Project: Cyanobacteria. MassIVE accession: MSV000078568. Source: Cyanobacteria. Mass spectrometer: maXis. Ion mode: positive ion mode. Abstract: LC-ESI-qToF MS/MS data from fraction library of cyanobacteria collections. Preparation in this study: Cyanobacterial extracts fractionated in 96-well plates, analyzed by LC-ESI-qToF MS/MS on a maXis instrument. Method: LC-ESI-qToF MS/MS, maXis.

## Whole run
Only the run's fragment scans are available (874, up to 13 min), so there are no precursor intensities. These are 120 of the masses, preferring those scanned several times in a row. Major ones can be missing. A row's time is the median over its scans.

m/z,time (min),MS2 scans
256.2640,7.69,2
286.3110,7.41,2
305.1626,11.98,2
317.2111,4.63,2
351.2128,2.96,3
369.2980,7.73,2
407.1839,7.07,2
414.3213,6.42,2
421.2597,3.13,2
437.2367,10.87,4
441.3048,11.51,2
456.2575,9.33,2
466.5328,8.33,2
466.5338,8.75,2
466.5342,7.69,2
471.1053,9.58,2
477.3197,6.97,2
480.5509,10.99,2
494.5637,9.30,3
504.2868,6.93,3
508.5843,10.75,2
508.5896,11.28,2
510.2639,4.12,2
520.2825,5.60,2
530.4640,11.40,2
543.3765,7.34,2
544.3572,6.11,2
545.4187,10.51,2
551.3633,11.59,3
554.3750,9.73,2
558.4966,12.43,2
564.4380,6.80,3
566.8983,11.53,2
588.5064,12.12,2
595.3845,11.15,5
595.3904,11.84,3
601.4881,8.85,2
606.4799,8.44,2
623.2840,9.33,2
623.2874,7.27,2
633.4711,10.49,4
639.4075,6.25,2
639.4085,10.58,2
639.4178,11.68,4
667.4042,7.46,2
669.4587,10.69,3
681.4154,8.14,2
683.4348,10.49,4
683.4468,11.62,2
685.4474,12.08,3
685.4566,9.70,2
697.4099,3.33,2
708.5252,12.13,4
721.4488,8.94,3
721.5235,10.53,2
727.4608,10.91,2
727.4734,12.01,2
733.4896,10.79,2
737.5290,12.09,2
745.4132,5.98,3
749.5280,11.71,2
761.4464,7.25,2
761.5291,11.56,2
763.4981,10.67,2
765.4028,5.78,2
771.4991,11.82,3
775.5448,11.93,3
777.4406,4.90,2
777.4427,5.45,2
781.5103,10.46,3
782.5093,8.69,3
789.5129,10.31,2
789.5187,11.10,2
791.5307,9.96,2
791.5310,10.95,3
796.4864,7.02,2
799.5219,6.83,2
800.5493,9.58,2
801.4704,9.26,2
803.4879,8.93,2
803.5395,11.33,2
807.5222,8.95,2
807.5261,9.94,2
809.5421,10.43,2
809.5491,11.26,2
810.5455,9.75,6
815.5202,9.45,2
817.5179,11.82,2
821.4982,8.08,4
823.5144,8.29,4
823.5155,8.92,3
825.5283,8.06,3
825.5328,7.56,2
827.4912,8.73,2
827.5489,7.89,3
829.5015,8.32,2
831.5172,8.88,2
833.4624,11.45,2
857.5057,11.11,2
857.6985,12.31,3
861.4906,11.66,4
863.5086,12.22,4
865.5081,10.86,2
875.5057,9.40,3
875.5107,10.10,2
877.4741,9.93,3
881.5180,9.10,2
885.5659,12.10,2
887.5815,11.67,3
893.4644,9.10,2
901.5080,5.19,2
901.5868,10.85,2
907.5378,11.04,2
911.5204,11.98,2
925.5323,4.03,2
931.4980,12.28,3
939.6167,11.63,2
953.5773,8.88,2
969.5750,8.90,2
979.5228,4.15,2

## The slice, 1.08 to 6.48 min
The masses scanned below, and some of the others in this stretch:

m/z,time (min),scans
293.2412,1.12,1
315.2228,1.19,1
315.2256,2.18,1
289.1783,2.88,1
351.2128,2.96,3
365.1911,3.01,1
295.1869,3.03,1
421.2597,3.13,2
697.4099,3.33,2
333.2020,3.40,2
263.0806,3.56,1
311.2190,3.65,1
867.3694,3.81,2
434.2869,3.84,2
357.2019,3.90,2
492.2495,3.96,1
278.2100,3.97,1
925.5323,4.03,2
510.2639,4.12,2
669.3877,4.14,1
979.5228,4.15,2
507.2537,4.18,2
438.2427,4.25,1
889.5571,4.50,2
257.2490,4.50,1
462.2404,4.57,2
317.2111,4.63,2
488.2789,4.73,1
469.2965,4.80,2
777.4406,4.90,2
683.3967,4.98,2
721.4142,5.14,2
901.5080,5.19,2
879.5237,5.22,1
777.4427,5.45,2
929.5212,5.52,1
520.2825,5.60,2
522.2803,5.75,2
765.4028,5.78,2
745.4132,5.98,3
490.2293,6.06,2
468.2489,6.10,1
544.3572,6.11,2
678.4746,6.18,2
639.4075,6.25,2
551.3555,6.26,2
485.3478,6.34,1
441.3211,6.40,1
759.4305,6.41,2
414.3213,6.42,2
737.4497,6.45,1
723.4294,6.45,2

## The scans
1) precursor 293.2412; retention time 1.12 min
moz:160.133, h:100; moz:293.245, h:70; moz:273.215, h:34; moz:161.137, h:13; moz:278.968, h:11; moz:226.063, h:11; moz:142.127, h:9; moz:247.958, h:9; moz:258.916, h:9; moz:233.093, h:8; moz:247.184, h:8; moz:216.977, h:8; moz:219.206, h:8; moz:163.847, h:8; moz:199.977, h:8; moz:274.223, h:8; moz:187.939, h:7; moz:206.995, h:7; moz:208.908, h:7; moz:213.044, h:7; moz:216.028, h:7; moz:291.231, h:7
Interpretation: Tentatively Edetol, CC(O)CN(CCN(CC(C)O)CC(C)O)CC(C)O (C14H32N2O4, [M+H]+).
Peaks: m/z 160.133 C8H18NO2+ | m/z 219.206 C11H27N2O2+ (loss of C3H6O2) | m/z 293.245 precursor
Candidates for C14H32N2O4 [M+H]+, with the chance of each: Edetol, CC(O)CN(CCN(CC(C)O)CC(C)O)CC(C)O: 0.62 | OCCCN(CCCO)CCN(CCCO)CCCO: 0.05 | none of these: 0.33

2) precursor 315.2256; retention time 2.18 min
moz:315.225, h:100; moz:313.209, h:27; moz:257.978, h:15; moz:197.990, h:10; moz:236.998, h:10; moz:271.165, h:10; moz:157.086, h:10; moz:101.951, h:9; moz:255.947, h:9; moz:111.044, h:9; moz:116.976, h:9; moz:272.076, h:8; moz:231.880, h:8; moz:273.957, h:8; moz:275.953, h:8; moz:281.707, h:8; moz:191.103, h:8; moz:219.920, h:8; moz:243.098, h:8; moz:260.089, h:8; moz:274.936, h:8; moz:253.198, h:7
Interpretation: Ion formula probably C14H32N2NaO4+. This ion alone may not settle the call.

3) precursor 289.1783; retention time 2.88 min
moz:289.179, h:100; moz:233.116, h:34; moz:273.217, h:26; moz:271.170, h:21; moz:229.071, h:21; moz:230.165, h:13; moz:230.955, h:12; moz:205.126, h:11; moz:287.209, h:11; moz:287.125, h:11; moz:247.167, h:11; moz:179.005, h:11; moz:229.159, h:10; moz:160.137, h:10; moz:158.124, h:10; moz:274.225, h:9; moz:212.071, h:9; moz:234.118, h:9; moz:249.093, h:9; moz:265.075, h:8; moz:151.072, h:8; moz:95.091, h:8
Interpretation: Ion formula probably C18H25O3+. A better scan would help confirm this.

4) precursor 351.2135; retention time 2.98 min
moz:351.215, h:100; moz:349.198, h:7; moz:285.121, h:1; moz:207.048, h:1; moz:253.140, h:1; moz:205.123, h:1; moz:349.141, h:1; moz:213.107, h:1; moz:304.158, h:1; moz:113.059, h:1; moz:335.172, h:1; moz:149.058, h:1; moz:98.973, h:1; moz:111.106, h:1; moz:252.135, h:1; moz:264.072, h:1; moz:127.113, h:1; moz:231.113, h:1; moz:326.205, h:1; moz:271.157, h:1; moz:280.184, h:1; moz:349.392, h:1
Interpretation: Ion formula probably C18H32NaO5+. This ion alone may not settle the call.

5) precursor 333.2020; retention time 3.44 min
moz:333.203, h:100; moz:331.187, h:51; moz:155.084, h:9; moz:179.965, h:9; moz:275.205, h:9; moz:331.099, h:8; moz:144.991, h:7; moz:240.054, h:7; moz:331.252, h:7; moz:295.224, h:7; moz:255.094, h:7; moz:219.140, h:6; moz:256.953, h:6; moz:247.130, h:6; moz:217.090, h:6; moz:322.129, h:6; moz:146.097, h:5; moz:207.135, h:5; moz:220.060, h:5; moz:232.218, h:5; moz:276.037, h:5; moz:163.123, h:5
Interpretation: Ion formula probably C18H30NaO4+. This ion alone may not settle the call.

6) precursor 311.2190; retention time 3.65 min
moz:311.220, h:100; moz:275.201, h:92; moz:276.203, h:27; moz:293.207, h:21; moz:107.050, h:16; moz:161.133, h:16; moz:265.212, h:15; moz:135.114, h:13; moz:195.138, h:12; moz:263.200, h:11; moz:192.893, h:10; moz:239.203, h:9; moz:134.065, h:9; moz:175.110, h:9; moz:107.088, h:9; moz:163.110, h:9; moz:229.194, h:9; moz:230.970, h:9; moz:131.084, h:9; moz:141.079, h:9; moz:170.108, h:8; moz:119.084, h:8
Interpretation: Ion formula probably C18H31O4+. A better scan would help confirm this.
Peaks: m/z 107.050 C7H7O+ | m/z 119.084 C9H11+ | m/z 131.084 C10H11+ | m/z 161.133 C12H17+ | m/z 163.110 C11H15O+ | m/z 195.138 C12H19O2+ | m/z 229.194 C17H25+ | m/z 239.203 C15H27O2+ (loss of C3H4O2) | m/z 263.200 C17H27O2+ (loss of CH4O2) | m/z 275.201 C18H27O2+ (loss of 2 H2O) | m/z 311.220 precursor

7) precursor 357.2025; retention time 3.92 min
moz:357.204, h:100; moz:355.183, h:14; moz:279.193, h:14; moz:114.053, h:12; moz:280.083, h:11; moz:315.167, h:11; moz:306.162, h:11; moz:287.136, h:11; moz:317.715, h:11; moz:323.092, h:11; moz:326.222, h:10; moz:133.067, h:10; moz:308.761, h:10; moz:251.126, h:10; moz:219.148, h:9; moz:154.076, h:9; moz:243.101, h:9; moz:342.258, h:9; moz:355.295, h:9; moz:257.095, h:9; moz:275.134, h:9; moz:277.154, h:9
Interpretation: Ion formula probably C20H30NaO4+. A better scan would help confirm this.

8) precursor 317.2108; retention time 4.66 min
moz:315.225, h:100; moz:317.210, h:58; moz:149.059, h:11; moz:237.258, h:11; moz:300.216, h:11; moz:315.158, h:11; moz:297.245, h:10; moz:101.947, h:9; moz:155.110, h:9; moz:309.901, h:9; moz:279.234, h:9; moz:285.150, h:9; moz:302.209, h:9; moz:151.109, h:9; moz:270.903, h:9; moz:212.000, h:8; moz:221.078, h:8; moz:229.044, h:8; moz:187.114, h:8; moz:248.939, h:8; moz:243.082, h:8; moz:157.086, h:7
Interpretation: Ion formula probably C20H29O3+. A better scan would help confirm this. Much of the strong signal is not assigned to this ion.

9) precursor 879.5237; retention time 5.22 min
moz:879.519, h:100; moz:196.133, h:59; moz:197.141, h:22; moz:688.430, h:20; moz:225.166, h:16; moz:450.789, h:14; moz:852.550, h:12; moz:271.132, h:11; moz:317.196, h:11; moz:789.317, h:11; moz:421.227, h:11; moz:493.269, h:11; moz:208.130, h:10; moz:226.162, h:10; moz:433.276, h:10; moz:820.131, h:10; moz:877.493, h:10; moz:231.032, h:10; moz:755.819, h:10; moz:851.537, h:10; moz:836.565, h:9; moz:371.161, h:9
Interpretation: Ion formula probably C47H71N6O10+.
Peaks: m/z 196.133 C11H18NO2+ | m/z 208.130 C7H18N3O4+ | m/z 851.537 C46H71N6O9+ (loss of CO) | m/z 879.519 precursor
Candidates for C47H70N6O10 [M+H]+, with the chance of each: dolastatin 16, CC1OC(=O)C(C)C(C(C)C)NC(=O)C2CCCN2C(=O)C(C(C)Cc2ccccc2)NC(=O)C2CCCN2C(=O)C(C(C)C)N(C)C(=O)C(C(C)C)OC(=O)C2CCCN2C1=O: 0.45 | none of these: 0.55

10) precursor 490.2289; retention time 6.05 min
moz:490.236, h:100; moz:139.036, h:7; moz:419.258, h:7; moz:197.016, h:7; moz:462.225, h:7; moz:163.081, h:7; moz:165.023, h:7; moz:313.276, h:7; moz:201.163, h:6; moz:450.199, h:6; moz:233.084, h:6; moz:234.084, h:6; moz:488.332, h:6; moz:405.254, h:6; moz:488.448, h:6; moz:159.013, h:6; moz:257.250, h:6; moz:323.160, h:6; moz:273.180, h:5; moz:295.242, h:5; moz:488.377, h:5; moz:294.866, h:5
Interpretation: Ion formula probably C25H38ClNNaO5+. This ion alone may not settle the call.
Peaks: m/z 139.036 C5H8NaO3+ | m/z 197.016 C13H6Cl+ | m/z 234.084 C8H18ClNNaO3+ | m/z 257.250 C16H33O2+ | m/z 273.180 C16H26NaO2+ | m/z 313.276 C19H37O3+ | m/z 490.236 precursor

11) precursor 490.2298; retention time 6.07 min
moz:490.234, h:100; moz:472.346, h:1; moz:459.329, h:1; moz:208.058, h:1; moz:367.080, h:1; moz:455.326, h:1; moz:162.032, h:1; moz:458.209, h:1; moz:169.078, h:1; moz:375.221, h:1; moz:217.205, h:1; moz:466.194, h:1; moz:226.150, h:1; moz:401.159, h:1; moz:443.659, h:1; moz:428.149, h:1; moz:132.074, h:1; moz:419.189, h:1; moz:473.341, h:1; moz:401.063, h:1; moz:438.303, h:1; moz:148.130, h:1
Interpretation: Ion formula probably C25H38ClNNaO5+. This ion alone may not settle the call.

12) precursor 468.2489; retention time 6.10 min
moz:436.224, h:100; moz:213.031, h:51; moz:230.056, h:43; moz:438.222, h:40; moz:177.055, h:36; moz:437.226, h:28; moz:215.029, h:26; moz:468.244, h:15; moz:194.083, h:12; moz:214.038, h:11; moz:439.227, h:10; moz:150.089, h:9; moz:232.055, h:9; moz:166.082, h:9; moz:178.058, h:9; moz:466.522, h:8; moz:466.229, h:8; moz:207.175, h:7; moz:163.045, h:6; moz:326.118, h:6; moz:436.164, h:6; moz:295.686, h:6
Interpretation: Tentatively Malyngamide T, CCCCCCCC(CC=CCCC(=O)NCC(=CCl)Cc1cc(OC)cc(=O)o1)OC or a related isomer (C25H38ClNO5, [M+H]+).
Peaks: m/z 177.055 C10H9O3+ | m/z 194.083 C10H12NO3+ | m/z 207.175 C14H23O+ | m/z 230.056 C10H13ClNO3+ | m/z 232.055 C13H11ClNO+ | m/z 326.118 C16H21ClNO4+ | m/z 436.224 C24H35ClNO4+ (loss of CH4O)
Candidates for C25H38ClNO5 [M+H]+, with the chance of each: Malyngamide T, CCCCCCCC(CC=CCCC(=O)NCC(=CCl)Cc1cc(OC)cc(=O)o1)OC: 0.34 | none of these: 0.66

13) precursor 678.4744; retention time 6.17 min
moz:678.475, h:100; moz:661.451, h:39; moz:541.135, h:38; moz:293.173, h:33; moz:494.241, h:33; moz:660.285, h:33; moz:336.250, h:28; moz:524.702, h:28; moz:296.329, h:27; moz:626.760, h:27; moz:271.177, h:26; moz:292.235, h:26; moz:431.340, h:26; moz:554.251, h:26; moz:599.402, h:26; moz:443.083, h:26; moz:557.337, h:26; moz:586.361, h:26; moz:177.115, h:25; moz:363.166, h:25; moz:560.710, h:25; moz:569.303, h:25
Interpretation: Ion formula probably C35H68NO11+. A better scan would help confirm this. Much of the strong signal is not assigned to this ion.

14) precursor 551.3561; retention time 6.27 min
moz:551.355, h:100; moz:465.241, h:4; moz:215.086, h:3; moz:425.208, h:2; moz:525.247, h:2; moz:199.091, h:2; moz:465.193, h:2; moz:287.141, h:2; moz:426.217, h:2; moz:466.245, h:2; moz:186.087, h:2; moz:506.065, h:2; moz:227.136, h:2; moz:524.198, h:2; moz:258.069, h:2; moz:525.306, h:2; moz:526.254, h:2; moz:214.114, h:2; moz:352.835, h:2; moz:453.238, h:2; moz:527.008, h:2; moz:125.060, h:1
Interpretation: Ion formula probably C29H52NaO8+. This ion alone may not settle the call.

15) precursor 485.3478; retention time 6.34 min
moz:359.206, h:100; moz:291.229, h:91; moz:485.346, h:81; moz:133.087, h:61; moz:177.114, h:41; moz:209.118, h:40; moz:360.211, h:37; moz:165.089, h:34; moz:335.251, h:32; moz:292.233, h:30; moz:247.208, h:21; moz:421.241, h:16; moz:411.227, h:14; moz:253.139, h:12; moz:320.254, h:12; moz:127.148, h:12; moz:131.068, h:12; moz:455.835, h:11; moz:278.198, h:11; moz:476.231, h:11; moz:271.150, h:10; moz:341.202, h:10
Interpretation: Ion formula probably C27H49O7+.
Peaks: m/z 127.148 C9H19+ | m/z 165.089 C10H13O2+ | m/z 209.118 C12H17O3+ | m/z 247.208 C17H27O+ | m/z 291.229 C19H31O2+ | m/z 359.206 C18H31O7+ | m/z 485.346 precursor
Candidates for C27H48O7 [M+H]+, with the chance of each: CCCCCCCCCc1ccc(OCCOCCOCCOCCOCCOCCO)cc1: 0.38 | CCCCCCC(C)(C)c1ccc(OCCOCCOCCOCCOCCOCCO)cc1: 0.05 | CCCCCCCCCc1ccccc1OCCOCCOCCOCCOCCOCCO: 0.04 | CCCCCC(C)(CC)c1ccc(OCCOCCOCCOCCOCCOCCO)cc1: 0.04 | none of these: 0.49

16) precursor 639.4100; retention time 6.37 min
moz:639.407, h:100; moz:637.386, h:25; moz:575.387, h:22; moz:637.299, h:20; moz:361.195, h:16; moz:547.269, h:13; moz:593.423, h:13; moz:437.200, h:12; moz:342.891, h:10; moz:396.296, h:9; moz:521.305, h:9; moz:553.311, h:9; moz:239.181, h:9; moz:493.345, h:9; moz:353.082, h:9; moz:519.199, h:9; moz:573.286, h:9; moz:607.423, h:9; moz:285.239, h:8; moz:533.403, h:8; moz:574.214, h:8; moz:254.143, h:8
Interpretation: Ion formula probably C33H60NaO10+. This ion alone may not settle the call.

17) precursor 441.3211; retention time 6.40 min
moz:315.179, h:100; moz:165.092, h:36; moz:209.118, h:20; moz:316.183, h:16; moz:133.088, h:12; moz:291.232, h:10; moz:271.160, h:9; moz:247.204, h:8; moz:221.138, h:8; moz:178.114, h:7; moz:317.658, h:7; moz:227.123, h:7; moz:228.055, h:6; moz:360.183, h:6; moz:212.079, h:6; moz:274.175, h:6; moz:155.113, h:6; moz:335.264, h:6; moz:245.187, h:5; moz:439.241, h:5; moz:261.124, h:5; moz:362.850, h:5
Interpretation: Likely formula C25H44O6 ([M+H]+, ion C25H45O6+). A better scan would help confirm this.
Peaks: m/z 165.092 C10H13O2+ | m/z 209.118 C12H17O3+ | m/z 247.204 C17H27O+ | m/z 291.232 C19H31O2+ | m/z 315.179 C16H27O6+
Candidates for C25H44O6 [M+H]+, with the chance of each: CCCCCCC(C)(C)c1ccc(OCCOCCOCCOCCOCCO)cc1: 0.24 | CCCCCCCCCc1ccc(OCCOCCOCCOCCOCCO)cc1: 0.13 | none of these: 0.63

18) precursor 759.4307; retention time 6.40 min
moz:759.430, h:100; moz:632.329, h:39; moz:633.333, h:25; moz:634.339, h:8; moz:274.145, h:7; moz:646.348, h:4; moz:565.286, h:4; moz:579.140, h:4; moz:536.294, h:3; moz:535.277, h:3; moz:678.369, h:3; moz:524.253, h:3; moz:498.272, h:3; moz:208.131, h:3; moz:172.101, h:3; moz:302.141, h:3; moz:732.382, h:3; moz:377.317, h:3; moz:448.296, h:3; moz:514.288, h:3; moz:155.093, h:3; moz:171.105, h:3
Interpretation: Likely formula C41H60N4O8 ([M+Na]+, ion C41H60N4NaO8+). Class: Peptidomimetics. A better scan would help confirm this.
Peaks: m/z 155.093 C6H11N4O+ | m/z 274.145 C16H20NO3+ | m/z 302.141 C17H20NO4+ | m/z 524.253 C30H35N3NaO4+ | m/z 759.430 precursor
Candidates for C41H60N4O8 [M+Na]+, with the chance of each: Tiahuramide A, C#CCCCC1OC(=O)C(C(C)CC)N(C)C(=O)C2CCCN2C(=O)C(Cc2ccccc2)OC(=O)C(C(C)C)N(C)C(=O)C(C(C)C)N=C(O)C1C: 0.29 | hantupeptin A, C#CCCCC1OC(=O)C(C(C)C)N(C)C(=O)C2CCCN2C(=O)C(Cc2ccccc2)OC(=O)C(C(C)CC)N(C)C(=O)C(C(C)C)NC(=O)C1C: 0.13 | Antanapeptin A, C#CCCCC1OC(=O)C(C(C)CC)N(C)C(=O)C2CCCN2C(=O)C(C(C)C)OC(=O)C(Cc2ccccc2)N(C)C(=O)C(C(C)C)NC(=O)C1C: 0.04 | none of these: 0.54

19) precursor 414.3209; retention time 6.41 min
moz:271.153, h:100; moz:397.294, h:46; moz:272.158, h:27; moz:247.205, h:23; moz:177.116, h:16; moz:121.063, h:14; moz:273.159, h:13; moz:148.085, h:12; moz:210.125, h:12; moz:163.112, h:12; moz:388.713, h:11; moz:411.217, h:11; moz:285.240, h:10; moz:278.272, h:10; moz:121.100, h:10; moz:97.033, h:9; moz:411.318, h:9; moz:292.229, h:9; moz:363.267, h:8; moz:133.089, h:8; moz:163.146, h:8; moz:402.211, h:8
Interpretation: Ion formula probably C23H44NO5+.
Peaks: m/z 121.100 C9H13+ | m/z 163.112 C11H15O+ | m/z 271.153 C14H23O5+ | m/z 285.240 C17H33O3+ | m/z 397.294 C23H41O5+ (loss of NH3)
Candidates for C23H40O5 [M+NH4]+, with the chance of each: nonoxynol 4, CCCCCCCCCc1ccc(OCCOCCOCCOCCO)cc1: 0.38 | CC(C)CCCCCCc1ccc(OCCOCCOCCOCCO)cc1: 0.07 | 2-[2-[2-[2-(2-nonylphenoxy)ethoxy]ethoxy]ethoxy]ethanol, CCCCCCCCCc1ccccc1OCCOCCOCCOCCO: 0.04 | none of these: 0.51

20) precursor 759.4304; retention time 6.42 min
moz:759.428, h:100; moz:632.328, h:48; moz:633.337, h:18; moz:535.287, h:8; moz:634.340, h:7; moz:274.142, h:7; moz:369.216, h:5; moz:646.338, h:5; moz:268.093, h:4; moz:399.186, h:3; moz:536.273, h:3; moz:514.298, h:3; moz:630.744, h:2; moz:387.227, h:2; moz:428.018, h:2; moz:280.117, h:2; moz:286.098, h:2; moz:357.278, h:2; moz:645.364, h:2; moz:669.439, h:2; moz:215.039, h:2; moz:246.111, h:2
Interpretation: Likely formula C41H60N4O8 ([M+Na]+, ion C41H60N4NaO8+). Class: Peptidomimetics.

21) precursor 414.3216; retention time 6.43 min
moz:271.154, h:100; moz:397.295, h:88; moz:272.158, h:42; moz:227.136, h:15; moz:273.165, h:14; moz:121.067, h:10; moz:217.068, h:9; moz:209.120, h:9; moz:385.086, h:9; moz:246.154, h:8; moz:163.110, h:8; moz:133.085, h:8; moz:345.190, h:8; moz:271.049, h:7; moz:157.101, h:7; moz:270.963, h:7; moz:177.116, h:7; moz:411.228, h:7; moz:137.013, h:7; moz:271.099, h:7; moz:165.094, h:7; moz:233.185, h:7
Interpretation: Likely formula C23H40O5 ([M+NH4]+, ion C23H44NO5+). A better scan would help confirm this.
Peaks: m/z 157.101 C12H13+ | m/z 163.110 C11H15O+ | m/z 271.154 C14H23O5+ | m/z 397.295 C23H41O5+ (loss of NH3)
Candidates for C23H40O5 [M+NH4]+, with the chance of each: CCCCCCC(C)(C)c1ccc(OCCOCCOCCOCCO)cc1: 0.33 | none of these: 0.67

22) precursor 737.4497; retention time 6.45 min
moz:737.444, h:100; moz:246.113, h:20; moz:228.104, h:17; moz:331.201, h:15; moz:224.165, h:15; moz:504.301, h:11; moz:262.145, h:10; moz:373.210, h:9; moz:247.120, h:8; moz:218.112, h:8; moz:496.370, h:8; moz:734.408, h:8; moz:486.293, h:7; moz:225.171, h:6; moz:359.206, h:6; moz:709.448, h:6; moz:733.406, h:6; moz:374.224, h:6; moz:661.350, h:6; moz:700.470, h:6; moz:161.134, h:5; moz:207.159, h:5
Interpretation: Comes out with scan 18, and together they fit one molecule, C41H60N4O8, as [M+Na]+ there and [M+H]+ here. The ion is then C41H61N4O8+.
Peaks: m/z 161.134 C12H17+ | m/z 218.112 C8H16N3O4+ | m/z 224.165 C13H22NO2+ | m/z 228.104 C14H14NO2+ | m/z 246.113 C14H16NO3+ | m/z 262.145 C15H20NO3+ | m/z 331.201 C19H27N2O3+ | m/z 374.224 C24H28N3O+ | m/z 486.293 C27H40N3O5+ | m/z 709.448 C40H61N4O7+ (loss of CO) | m/z 737.444 precursor

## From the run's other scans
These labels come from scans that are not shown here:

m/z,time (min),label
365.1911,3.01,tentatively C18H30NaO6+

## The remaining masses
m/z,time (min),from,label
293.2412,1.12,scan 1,"tentatively Edetol, C14H32N2O4 [M+H]+, usually a lab contaminant"
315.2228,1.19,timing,"probably [M+Na]+ of the molecule that gives 293.2412 (tentatively Edetol), usually a lab contaminant"
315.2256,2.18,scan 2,tentatively C14H32N2NaO4+
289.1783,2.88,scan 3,tentatively C18H25O3+
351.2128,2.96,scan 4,tentatively C18H32NaO5+
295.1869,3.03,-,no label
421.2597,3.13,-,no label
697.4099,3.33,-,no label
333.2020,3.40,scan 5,tentatively C18H30NaO4+
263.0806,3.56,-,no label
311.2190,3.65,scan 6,tentatively C18H31O4+
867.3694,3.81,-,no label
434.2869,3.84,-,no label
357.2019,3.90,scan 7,tentatively C20H30NaO4+
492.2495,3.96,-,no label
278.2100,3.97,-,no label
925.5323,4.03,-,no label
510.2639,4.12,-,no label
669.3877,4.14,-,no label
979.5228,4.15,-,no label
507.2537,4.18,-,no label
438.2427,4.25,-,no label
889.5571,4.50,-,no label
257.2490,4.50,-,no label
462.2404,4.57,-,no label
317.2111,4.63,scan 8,tentatively C20H29O3+ (the spectrum may be mixed)
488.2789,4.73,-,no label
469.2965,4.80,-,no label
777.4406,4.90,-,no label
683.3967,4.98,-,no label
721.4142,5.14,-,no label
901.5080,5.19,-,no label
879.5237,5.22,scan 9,tentatively C47H71N6O10+
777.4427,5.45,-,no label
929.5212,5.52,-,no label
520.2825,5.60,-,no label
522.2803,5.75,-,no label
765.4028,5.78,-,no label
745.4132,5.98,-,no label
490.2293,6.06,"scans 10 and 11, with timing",probably [M+Na]+ of the molecule that gives 468.2489 (tentatively Malyngamide T or an isomer)
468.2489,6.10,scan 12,"tentatively Malyngamide T or an isomer, C25H38ClNO5 [M+H]+"
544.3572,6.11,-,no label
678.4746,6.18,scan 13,tentatively C35H68NO11+ (the spectrum may be mixed)
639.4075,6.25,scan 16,tentatively C33H60NaO10+
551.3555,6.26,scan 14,tentatively C29H52NaO8+
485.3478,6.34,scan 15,tentatively C27H49O7+
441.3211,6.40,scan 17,probably C25H44O6 [M+H]+
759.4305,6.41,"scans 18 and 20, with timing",probably [M+Na]+ of the molecule that gives 737.4497 (C41H60N4O8)
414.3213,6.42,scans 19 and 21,probably C23H40O5 [M+NH4]+
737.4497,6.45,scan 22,probably C41H60N4O8 [M+H]+
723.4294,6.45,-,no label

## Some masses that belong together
- At 1.12 min, 2 masses probably come from one molecule, tentatively Edetol (C14H32N2O4), usually a lab contaminant: 293.2412 [M+H]+ and 315.2228 [M+Na]+.
- At 6.10 min, 2 masses probably come from one molecule, tentatively Malyngamide T or an isomer (C25H38ClNO5): 468.2489 [M+H]+ and 490.2293 [M+Na]+.
- At 6.45 min, 2 masses probably come from one molecule, C41H60N4O8: 737.4497 [M+H]+ and 759.4305 [M+Na]+.